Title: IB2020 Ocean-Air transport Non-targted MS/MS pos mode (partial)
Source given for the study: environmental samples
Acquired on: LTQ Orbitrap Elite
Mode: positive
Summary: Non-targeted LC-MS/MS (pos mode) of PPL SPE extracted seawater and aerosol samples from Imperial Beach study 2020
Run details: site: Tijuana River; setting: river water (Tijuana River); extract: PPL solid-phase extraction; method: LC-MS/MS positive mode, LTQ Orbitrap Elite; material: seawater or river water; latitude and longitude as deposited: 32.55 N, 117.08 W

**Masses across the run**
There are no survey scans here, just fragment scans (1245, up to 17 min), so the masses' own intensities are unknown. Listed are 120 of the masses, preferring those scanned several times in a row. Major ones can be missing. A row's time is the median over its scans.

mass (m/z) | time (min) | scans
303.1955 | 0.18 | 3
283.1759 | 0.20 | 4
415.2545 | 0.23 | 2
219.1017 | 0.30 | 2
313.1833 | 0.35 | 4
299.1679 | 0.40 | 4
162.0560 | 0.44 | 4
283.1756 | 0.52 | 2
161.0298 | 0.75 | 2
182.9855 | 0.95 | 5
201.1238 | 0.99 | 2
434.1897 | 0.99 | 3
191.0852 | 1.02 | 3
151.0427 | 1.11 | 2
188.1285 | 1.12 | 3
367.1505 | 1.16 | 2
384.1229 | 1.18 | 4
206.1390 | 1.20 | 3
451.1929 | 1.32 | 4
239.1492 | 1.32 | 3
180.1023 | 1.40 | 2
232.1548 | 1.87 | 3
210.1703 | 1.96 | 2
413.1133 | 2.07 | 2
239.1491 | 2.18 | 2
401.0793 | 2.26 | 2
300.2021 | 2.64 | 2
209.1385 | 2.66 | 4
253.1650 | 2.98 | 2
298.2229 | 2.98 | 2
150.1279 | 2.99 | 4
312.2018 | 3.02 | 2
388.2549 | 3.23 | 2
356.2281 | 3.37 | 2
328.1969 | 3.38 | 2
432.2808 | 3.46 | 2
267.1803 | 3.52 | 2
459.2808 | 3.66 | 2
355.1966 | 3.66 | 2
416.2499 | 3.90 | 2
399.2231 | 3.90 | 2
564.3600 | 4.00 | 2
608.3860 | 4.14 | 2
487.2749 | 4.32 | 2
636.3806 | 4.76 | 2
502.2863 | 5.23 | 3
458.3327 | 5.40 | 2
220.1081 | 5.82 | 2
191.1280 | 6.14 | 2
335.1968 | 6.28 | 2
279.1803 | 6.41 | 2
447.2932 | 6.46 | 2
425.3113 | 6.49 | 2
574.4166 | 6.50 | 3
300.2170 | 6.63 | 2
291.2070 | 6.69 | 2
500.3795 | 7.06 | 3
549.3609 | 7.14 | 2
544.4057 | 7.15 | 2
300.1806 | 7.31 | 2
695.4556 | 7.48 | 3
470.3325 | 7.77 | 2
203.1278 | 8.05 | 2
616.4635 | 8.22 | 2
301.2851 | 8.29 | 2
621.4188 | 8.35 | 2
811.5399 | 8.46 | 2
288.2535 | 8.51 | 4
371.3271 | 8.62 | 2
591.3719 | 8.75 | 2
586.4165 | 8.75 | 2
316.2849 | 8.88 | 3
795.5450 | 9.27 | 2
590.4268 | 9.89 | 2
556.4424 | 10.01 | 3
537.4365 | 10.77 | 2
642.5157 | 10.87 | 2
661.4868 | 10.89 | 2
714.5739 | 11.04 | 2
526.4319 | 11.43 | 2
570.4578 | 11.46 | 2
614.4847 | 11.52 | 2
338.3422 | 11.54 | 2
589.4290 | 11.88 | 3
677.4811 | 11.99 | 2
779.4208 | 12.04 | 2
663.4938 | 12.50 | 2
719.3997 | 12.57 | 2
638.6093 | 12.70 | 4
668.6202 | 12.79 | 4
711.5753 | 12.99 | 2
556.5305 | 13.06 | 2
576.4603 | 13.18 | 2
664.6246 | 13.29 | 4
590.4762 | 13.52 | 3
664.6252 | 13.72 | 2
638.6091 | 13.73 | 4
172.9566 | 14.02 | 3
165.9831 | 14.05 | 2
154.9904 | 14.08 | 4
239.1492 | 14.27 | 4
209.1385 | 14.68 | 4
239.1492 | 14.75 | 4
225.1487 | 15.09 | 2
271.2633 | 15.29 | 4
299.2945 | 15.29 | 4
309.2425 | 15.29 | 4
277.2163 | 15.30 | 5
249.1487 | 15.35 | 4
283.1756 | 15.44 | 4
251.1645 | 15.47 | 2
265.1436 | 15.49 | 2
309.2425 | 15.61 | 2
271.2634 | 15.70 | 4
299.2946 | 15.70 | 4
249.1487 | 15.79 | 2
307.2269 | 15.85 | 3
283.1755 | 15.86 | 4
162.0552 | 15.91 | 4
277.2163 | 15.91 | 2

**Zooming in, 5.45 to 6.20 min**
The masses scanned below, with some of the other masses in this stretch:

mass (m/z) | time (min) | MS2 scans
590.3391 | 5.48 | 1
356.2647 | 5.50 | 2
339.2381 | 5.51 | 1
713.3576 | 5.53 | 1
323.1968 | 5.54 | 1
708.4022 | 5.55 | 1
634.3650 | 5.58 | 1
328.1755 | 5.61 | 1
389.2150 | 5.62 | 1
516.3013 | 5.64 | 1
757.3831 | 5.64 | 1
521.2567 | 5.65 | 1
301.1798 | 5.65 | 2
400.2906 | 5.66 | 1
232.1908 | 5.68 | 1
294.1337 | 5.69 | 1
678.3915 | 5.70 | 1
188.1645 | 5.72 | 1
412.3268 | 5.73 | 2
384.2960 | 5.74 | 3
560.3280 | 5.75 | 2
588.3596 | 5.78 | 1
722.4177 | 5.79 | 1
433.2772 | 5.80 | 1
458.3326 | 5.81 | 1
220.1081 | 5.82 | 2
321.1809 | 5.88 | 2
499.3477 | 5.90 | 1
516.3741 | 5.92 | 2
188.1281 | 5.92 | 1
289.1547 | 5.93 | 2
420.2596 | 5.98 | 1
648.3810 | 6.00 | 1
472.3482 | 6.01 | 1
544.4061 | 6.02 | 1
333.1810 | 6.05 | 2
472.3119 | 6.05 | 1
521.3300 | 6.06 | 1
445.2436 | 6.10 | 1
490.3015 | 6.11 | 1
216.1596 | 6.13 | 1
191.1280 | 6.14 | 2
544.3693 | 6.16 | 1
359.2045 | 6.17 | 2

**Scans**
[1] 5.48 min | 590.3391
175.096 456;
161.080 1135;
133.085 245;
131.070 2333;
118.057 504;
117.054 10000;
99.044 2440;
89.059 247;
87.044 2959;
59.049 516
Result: C25H52NO14+; most likely C25H48O14 as [M+NH4]+. No structure assigned. Likely class: Carboxylic acids and derivatives.
Ranked candidates for C25H48O14 [M+NH4]+:
26% COC(=O)CCOCCOCCOCCOCCOCCOCCOCCOCCOCCOCCC(=O)O
5% CC(=O)OCCOCCOCCOCCOCCOCCOCCOCCOCCOCCOCCC(=O)O
3% COC(=O)CCOCCOCCOCCOCCOCCOCCOCCOCCOCCOCC(=O)OC
66% not listed
Assigned peaks:
175.096 C8H15O4+
161.080 C7H13O4+
131.070 C6H11O3+
117.054 C5H9O3+
99.044 C5H7O2+
87.044 C4H7O2+
59.049 C3H7O+

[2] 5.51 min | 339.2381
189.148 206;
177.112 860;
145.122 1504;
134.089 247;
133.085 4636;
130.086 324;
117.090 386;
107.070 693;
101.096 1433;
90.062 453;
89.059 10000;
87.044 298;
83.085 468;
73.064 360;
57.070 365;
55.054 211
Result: Tentatively CCCCOCCOCCOCCOCCOCCOCCO (C16H34O7, [M+H]+). Likely class: Organooxygen compounds.
Ranked candidates for C16H34O7 [M+H]+:
66% CCCCOCCOCCOCCOCCOCCOCCO
4% CCC(C)C(O)COCCOCCOCCOCCOCCO
30% not listed
Assigned peaks:
177.112 C8H17O4+ loss of C8H18O3
145.122 C8H17O2+ loss of C8H18O5
133.085 C6H13O3+
107.070 C4H11O3+
101.096 C6H13O+
89.059 C4H9O2+
83.085 C6H11+

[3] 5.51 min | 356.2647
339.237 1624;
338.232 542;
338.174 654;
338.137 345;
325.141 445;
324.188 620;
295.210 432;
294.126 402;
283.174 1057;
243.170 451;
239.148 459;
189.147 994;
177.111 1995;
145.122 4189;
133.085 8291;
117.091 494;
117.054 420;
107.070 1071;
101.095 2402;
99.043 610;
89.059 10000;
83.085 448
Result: Elutes with scan 2, and the two masses fit one molecule, C16H34O7, as [M+H]+ there and [M+NH4]+ here. Tentatively CCCCOCCOCCOCCOCCOCCOCCO (C16H34O7, [M+NH4]+).
Ranked candidates for C16H34O7 [M+NH4]+:
69% CCCCOCCOCCOCCOCCOCCOCCO
3% CC(C)COCCOCCOCCOCCOCCOCCO
28% not listed
Assigned peaks:
339.237 C16H35O7+ loss of NH3
295.210 C14H31O6+ loss of C2H7NO
283.174 C12H27O7+ loss of C4H11N
239.148 C10H23O6+ loss of C6H15NO
189.147 C10H21O3+
177.111 C8H17O4+
145.122 C8H17O2+
133.085 C6H13O3+
117.091 C6H13O2+
117.054 C5H9O3+
107.070 C4H11O3+
101.095 C6H13O+
99.043 C5H7O2+
89.059 C4H9O2+
83.085 C6H11+

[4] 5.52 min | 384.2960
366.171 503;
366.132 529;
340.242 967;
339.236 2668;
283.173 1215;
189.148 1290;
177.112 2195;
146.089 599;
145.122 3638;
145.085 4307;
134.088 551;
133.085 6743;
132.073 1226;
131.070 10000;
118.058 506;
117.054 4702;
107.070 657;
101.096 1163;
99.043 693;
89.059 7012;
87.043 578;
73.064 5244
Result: C18H42NO7+; most likely C18H38O7 as [M+NH4]+. No structure assigned. Likely class: Organooxygen compounds.
Ranked candidates for C18H38O7 [M+NH4]+:
20% CCCCOCCOCCOCCOCCOCCOCCOCC
80% not listed
Assigned peaks:
339.236 C16H35O7+ loss of C2H7N
283.173 C12H27O7+ loss of C6H15N
189.148 C10H21O3+
177.112 C8H17O4+
145.122 C8H17O2+
145.085 C7H13O3+
133.085 C6H13O3+
131.070 C6H11O3+
117.054 C5H9O3+
107.070 C4H11O3+
101.096 C6H13O+
99.043 C5H7O2+
89.059 C4H9O2+
87.043 C4H7O2+
73.064 C4H9O+

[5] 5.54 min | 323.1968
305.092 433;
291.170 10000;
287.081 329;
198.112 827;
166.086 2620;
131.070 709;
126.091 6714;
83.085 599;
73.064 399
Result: Composition C17H27N2O4+; not identified further.
Assigned peaks:
291.170 C16H23N2O3+ loss of CH4O
198.112 C10H16NO3+ loss of C7H11NO
166.086 C9H12NO2+ loss of C8H15NO2
131.070 C6H11O3+ loss of C11H16N2O
126.091 C7H12NO+ loss of C10H15NO3
83.085 C6H11+

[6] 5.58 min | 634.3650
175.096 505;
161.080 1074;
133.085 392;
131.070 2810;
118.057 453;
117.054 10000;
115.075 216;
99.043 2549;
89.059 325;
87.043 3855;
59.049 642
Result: C27H56NO15+; most likely C27H52O15 as [M+NH4]+. No structure assigned. Likely class: Carboxylic acids and derivatives.
Ranked candidates for C27H52O15 [M+NH4]+:
23% COC(=O)CCOCCOCCOCCOCCOCCOCCOCCOCCOCCOCCOCCC(=O)O
20% COC(=O)CCOCCOCCOCCOCCOCCOCCOCCOCCOCCOCCOCC(=O)OC
6% CC(=O)OCCOCCOCCOCCOCCOCCOCCOCCOCCOCCOCCOCCC(=O)O
51% not listed
Assigned peaks:
175.096 C8H15O4+
161.080 C7H13O4+
131.070 C6H11O3+
117.054 C5H9O3+
99.043 C5H7O2+
87.043 C4H7O2+
59.049 C3H7O+

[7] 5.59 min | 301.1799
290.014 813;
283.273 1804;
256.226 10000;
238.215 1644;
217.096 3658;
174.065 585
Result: Ion formula probably C19H25O3+. A better scan would help confirm this.

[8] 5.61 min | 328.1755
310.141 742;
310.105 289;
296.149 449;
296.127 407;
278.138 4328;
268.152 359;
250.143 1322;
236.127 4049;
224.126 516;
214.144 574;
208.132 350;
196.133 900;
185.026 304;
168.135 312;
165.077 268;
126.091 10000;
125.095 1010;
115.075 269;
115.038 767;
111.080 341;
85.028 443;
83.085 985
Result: Composition C16H26NO6+; not identified further.
Assigned peaks:
296.149 C15H22NO5+ loss of CH4O
278.138 C15H20NO4+
250.143 C14H20NO3+ loss of C2H6O3
236.127 C13H18NO3+ loss of C3H8O3
224.126 C12H18NO3+ loss of C4H8O3
214.144 C11H20NO3+ loss of C5H6O3
196.133 C11H18NO2+ loss of C5H8O4
126.091 C7H12NO+
125.095 C8H13O+
115.038 C5H7O3+
85.028 C4H5O2+
83.085 C6H11+

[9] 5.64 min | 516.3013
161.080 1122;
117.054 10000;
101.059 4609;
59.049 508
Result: C22H46NO12+; most likely C22H42O12 as [M+NH4]+. No structure assigned.
Ranked candidates for C22H42O12 [M+NH4]+:
6% CCOC(=O)CCOCCOCCOCCOCCOCCOCCOCCOCC(=O)OC
5% COC(=O)COCCOCCOCCOCCOCCOCCOCCOCCOCC(C)=O (in silico)
3% COC(=O)CCCOCCOCCOCCOCCOCCOCCOCCOCC(=O)OC (in silico)
86% not listed
Assigned peaks:
161.080 C7H13O4+
117.054 C5H9O3+
101.059 C5H9O2+
59.049 C3H7O+

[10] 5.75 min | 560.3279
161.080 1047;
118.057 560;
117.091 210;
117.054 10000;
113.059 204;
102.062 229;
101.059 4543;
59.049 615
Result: C24H50NO13+; most likely C24H46O13 as [M+NH4]+. No structure assigned. Likely class: Carboxylic acids and derivatives.
Ranked candidates for C24H46O13 [M+NH4]+:
10% CCOC(=O)CCOCCOCCOCCOCCOCCOCCOCCOCCOCC(=O)OC
4% COC(=O)CCCOCCOCCOCCOCCOCCOCCOCCOCCOCC(=O)OC (in silico)
3% COC(=O)COCCOCCOCCOCCOCCOCCOCCOCCOCCOCC(C)=O (in silico)
83% not listed
Assigned peaks:
161.080 C7H13O4+
117.054 C5H9O3+
101.059 C5H9O2+
59.049 C3H7O+

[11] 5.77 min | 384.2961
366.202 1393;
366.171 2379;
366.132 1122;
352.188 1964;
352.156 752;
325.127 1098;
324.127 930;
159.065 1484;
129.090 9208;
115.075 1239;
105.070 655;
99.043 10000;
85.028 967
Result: Fragments with one fitting formula: 129.090 C7H13O2+, 99.043 C5H7O2+, 85.028 C4H5O2+. No formula scored well. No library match.

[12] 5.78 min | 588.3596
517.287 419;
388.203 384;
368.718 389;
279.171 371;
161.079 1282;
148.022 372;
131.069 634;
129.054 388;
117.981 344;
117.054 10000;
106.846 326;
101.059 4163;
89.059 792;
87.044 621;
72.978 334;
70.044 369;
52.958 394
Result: C26H54NO13+; most likely C26H50O13 as [M+NH4]+. No structure assigned. Likely class: Carboxylic acids and derivatives.
Ranked candidates for C26H50O13 [M+NH4]+:
21% COC(=O)CCOCCOCCOCCOCCOCCOCCOCCOCCOCC(=O)OC(C)(C)C
8% COC(=O)COCCOCCOCCOCCOCCOCCOCCOCCOCCOC1CCCCO1
5% COC(=O)COCCOCCOCCOCCOCCOCCOCCOCCOCCC(=O)OC(C)(C)C
4% CCOC(=O)CCOCCOCCOCCOCCOCCOCCOCCOCCOCCC(=O)OCC
3% C=CCOCCOCCOCCOCCOCCOCCOCCOCCOCCOCCOCC(=O)OC
59% not listed
Assigned peaks:
131.069 C6H11O3+
117.054 C5H9O3+
101.059 C5H9O2+
89.059 C4H9O2+
87.044 C4H7O2+

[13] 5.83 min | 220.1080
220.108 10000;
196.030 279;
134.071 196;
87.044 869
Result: C11H14N3O2+; most likely C11H13N3O2 as [M+H]+. No structure assigned.
Assigned peaks:
220.108 C11H14N3O2+ (precursor)
134.071 C7H8N3+ loss of C4H6O2
87.044 C4H7O2+ loss of C7H7N3

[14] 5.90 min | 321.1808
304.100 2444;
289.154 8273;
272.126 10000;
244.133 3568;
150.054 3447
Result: C17H25N2O4+; most likely C17H24N2O4 as [M+H]+. No structure assigned.
Assigned peaks:
289.154 C16H21N2O3+ loss of CH4O
272.126 C16H18NO3+
244.133 C15H18NO2+ loss of C2H7NO2
150.054 C8H8NO2+ loss of C9H17NO2

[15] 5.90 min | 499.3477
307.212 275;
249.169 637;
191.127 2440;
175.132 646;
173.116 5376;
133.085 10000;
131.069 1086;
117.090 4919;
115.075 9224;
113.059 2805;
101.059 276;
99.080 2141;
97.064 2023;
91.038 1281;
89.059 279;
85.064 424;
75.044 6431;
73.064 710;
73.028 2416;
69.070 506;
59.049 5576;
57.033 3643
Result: Composition C24H51O10+; not identified further.
Assigned peaks:
249.169 C12H25O5+
191.127 C9H19O4+
175.132 C9H19O3+
173.116 C9H17O3+
133.085 C6H13O3+
131.069 C6H11O3+
117.090 C6H13O2+
115.075 C6H11O2+
113.059 C6H9O2+
99.080 C6H11O+
97.064 C6H9O+
91.038 C3H7O3+
85.064 C5H9O+
75.044 C3H7O2+
73.064 C4H9O+
73.028 C3H5O2+
69.070 C5H9+
59.049 C3H7O+
57.033 C3H5O+

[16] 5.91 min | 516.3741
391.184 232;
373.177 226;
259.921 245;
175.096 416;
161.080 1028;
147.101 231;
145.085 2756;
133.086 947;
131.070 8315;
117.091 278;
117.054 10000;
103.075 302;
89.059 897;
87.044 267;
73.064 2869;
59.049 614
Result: C24H54NO10+; most likely C24H50O10 as [M+NH4]+. No structure assigned.
Assigned peaks:
175.096 C8H15O4+
161.080 C7H13O4+
145.085 C7H13O3+
133.086 C6H13O3+
131.070 C6H11O3+
117.054 C5H9O3+
89.059 C4H9O2+
73.064 C4H9O+
59.049 C3H7O+

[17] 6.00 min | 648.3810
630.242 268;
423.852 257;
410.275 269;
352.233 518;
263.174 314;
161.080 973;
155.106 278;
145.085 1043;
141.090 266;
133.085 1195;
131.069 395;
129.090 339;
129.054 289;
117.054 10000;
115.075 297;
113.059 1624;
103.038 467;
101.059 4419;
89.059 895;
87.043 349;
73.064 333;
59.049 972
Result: C28H58NO15+; most likely C28H54O15 as [M+NH4]+. No structure assigned. Likely class: Carboxylic acids and derivatives.
Ranked candidates for C28H54O15 [M+NH4]+:
11% CCOC(=O)CCOCCOCCOCCOCCOCCOCCOCCOCCOCCOCCOCC(=O)OC
7% COC(=O)CCOCCOCCOCCOCCOCCOCCOCCOCCOCCOCCOCCC(=O)OC
6% COC(=O)COCCOCCOCCOCCOCCOCCOCCOCCOCCOCCOCCOCC1CO1 (in silico)
4% CCOC(=O)CCOCCOCCOCCOCCOCCOCCOCCOCCOCCOCCOCCC(=O)O
72% not listed
Assigned peaks:
161.080 C7H13O4+
145.085 C7H13O3+
133.085 C6H13O3+
117.054 C5H9O3+
113.059 C6H9O2+
103.038 C4H7O3+
101.059 C5H9O2+
89.059 C4H9O2+
59.049 C3H7O+

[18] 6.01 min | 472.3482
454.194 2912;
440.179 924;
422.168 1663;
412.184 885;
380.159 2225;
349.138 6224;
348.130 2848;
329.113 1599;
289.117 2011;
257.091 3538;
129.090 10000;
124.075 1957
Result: Composition C22H50NO9+; not identified further. A better scan would help confirm this.

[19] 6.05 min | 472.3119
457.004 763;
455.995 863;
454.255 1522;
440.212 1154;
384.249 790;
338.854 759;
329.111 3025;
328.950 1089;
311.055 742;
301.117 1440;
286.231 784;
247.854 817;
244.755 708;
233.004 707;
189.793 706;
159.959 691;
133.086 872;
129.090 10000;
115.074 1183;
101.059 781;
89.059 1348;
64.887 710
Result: C21H46NO10+; most likely C21H42O10 as [M+NH4]+. No structure assigned. A better scan would help confirm this.
Assigned peaks:
133.086 C6H13O3+
129.090 C7H13O2+
115.074 C6H11O2+
101.059 C5H9O2+
89.059 C4H9O2+

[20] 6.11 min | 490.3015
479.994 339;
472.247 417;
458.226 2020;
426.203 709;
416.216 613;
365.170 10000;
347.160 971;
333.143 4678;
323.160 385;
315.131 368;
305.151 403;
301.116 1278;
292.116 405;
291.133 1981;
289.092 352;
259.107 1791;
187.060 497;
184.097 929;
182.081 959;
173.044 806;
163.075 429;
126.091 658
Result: Ion formula probably C24H44NO9+. This ion alone may not settle the call.

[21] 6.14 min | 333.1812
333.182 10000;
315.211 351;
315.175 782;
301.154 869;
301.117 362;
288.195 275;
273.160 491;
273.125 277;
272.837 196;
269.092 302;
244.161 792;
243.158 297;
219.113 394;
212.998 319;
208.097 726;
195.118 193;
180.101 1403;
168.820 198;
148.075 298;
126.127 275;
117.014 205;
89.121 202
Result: Neutral losses: CH4O to 301.154, C2H4O2 to 273.160. Fragments with one fitting formula: 126.127 C8H16N+. No formula scored well. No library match.

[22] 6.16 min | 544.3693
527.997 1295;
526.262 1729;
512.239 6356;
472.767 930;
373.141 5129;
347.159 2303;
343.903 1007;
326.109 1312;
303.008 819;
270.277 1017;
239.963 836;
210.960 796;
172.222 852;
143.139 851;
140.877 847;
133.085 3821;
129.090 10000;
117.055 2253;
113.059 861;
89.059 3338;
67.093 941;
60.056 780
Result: Ion formula probably C25H54NO11+. A better scan would help confirm this.

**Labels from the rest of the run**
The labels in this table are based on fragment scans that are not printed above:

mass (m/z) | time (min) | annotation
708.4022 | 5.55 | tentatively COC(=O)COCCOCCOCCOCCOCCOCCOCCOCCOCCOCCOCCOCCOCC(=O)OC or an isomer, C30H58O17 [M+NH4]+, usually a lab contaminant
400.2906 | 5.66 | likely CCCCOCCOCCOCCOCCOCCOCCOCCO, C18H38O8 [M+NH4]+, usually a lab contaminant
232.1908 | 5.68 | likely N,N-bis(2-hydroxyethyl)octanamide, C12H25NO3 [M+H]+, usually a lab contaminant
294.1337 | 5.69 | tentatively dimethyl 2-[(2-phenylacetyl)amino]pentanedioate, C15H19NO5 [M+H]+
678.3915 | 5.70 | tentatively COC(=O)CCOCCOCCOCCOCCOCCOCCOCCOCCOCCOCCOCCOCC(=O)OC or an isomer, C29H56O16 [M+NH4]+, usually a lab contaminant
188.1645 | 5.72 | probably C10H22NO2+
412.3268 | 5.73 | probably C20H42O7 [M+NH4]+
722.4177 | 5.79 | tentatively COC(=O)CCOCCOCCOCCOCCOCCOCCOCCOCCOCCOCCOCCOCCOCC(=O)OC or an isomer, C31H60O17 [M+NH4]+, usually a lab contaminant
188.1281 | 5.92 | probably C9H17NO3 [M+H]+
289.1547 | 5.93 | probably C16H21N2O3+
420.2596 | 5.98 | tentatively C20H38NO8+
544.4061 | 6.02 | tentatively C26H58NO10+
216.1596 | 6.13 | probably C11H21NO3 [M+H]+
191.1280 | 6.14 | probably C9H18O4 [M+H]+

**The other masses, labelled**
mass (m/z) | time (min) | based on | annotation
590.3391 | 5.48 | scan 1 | probably C25H48O14 [M+NH4]+, in a PEG-type series, so probably a contaminant
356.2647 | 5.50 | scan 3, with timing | probably [M+NH4]+ of the molecule that gives 339.2381 (tentatively CCCCOCCOCCOCCOCCOCCOCCO), usually a lab contaminant
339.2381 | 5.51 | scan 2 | tentatively CCCCOCCOCCOCCOCCOCCOCCO, C16H34O7 [M+H]+, usually a lab contaminant
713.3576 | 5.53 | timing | probably [M+Na]+ of the molecule that gives 708.4022 (C30H58O17), usually a lab contaminant
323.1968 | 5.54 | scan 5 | C17H27N2O4+
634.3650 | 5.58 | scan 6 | probably C27H52O15 [M+NH4]+, in a PEG-type series, so probably a contaminant
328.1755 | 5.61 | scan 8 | C16H26NO6+
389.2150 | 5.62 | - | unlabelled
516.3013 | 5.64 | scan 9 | probably C22H42O12 [M+NH4]+
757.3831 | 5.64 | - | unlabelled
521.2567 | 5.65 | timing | probably [M+Na]+ of the molecule that gives 516.3013 (C22H42O12)
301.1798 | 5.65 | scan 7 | tentatively C19H25O3+
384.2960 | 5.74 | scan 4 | probably C18H38O7 [M+NH4]+
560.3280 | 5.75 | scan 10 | probably C24H46O13 [M+NH4]+
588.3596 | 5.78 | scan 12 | probably C26H50O13 [M+NH4]+
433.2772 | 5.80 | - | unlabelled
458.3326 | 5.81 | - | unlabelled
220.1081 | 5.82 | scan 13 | probably C11H13N3O2 [M+H]+
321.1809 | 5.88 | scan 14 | probably C17H24N2O4 [M+H]+
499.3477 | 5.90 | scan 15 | C24H51O10+
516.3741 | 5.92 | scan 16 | probably C24H50O10 [M+NH4]+
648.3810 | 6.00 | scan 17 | probably C28H54O15 [M+NH4]+
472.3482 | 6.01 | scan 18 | probably C22H50NO9+
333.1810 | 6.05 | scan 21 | unlabelled
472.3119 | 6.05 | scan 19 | probably C21H42O10 [M+NH4]+
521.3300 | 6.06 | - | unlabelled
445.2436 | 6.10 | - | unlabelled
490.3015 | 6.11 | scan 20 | tentatively C24H44NO9+
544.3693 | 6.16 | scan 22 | tentatively C25H54NO11+
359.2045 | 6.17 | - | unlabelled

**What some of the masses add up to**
- At 5.51 min, 2 masses probably come from one molecule, tentatively CCCCOCCOCCOCCOCCOCCOCCO (C16H34O7), usually a lab contaminant: 339.2381 [M+H]+ and 356.2647 [M+NH4]+.
- At 5.55 min, 2 masses probably come from one molecule, tentatively COC(=O)COCCOCCOCCOCCOCCOCCOCCOCCOCCOCCOCCOCCOCC(=O)OC or an isomer (C30H58O17), usually a lab contaminant: 708.4022 [M+NH4]+ and 713.3576 [M+Na]+.
- At 5.64 min, 2 masses probably come from one molecule, C22H42O12: 516.3013 [M+NH4]+ and 521.2567 [M+Na]+.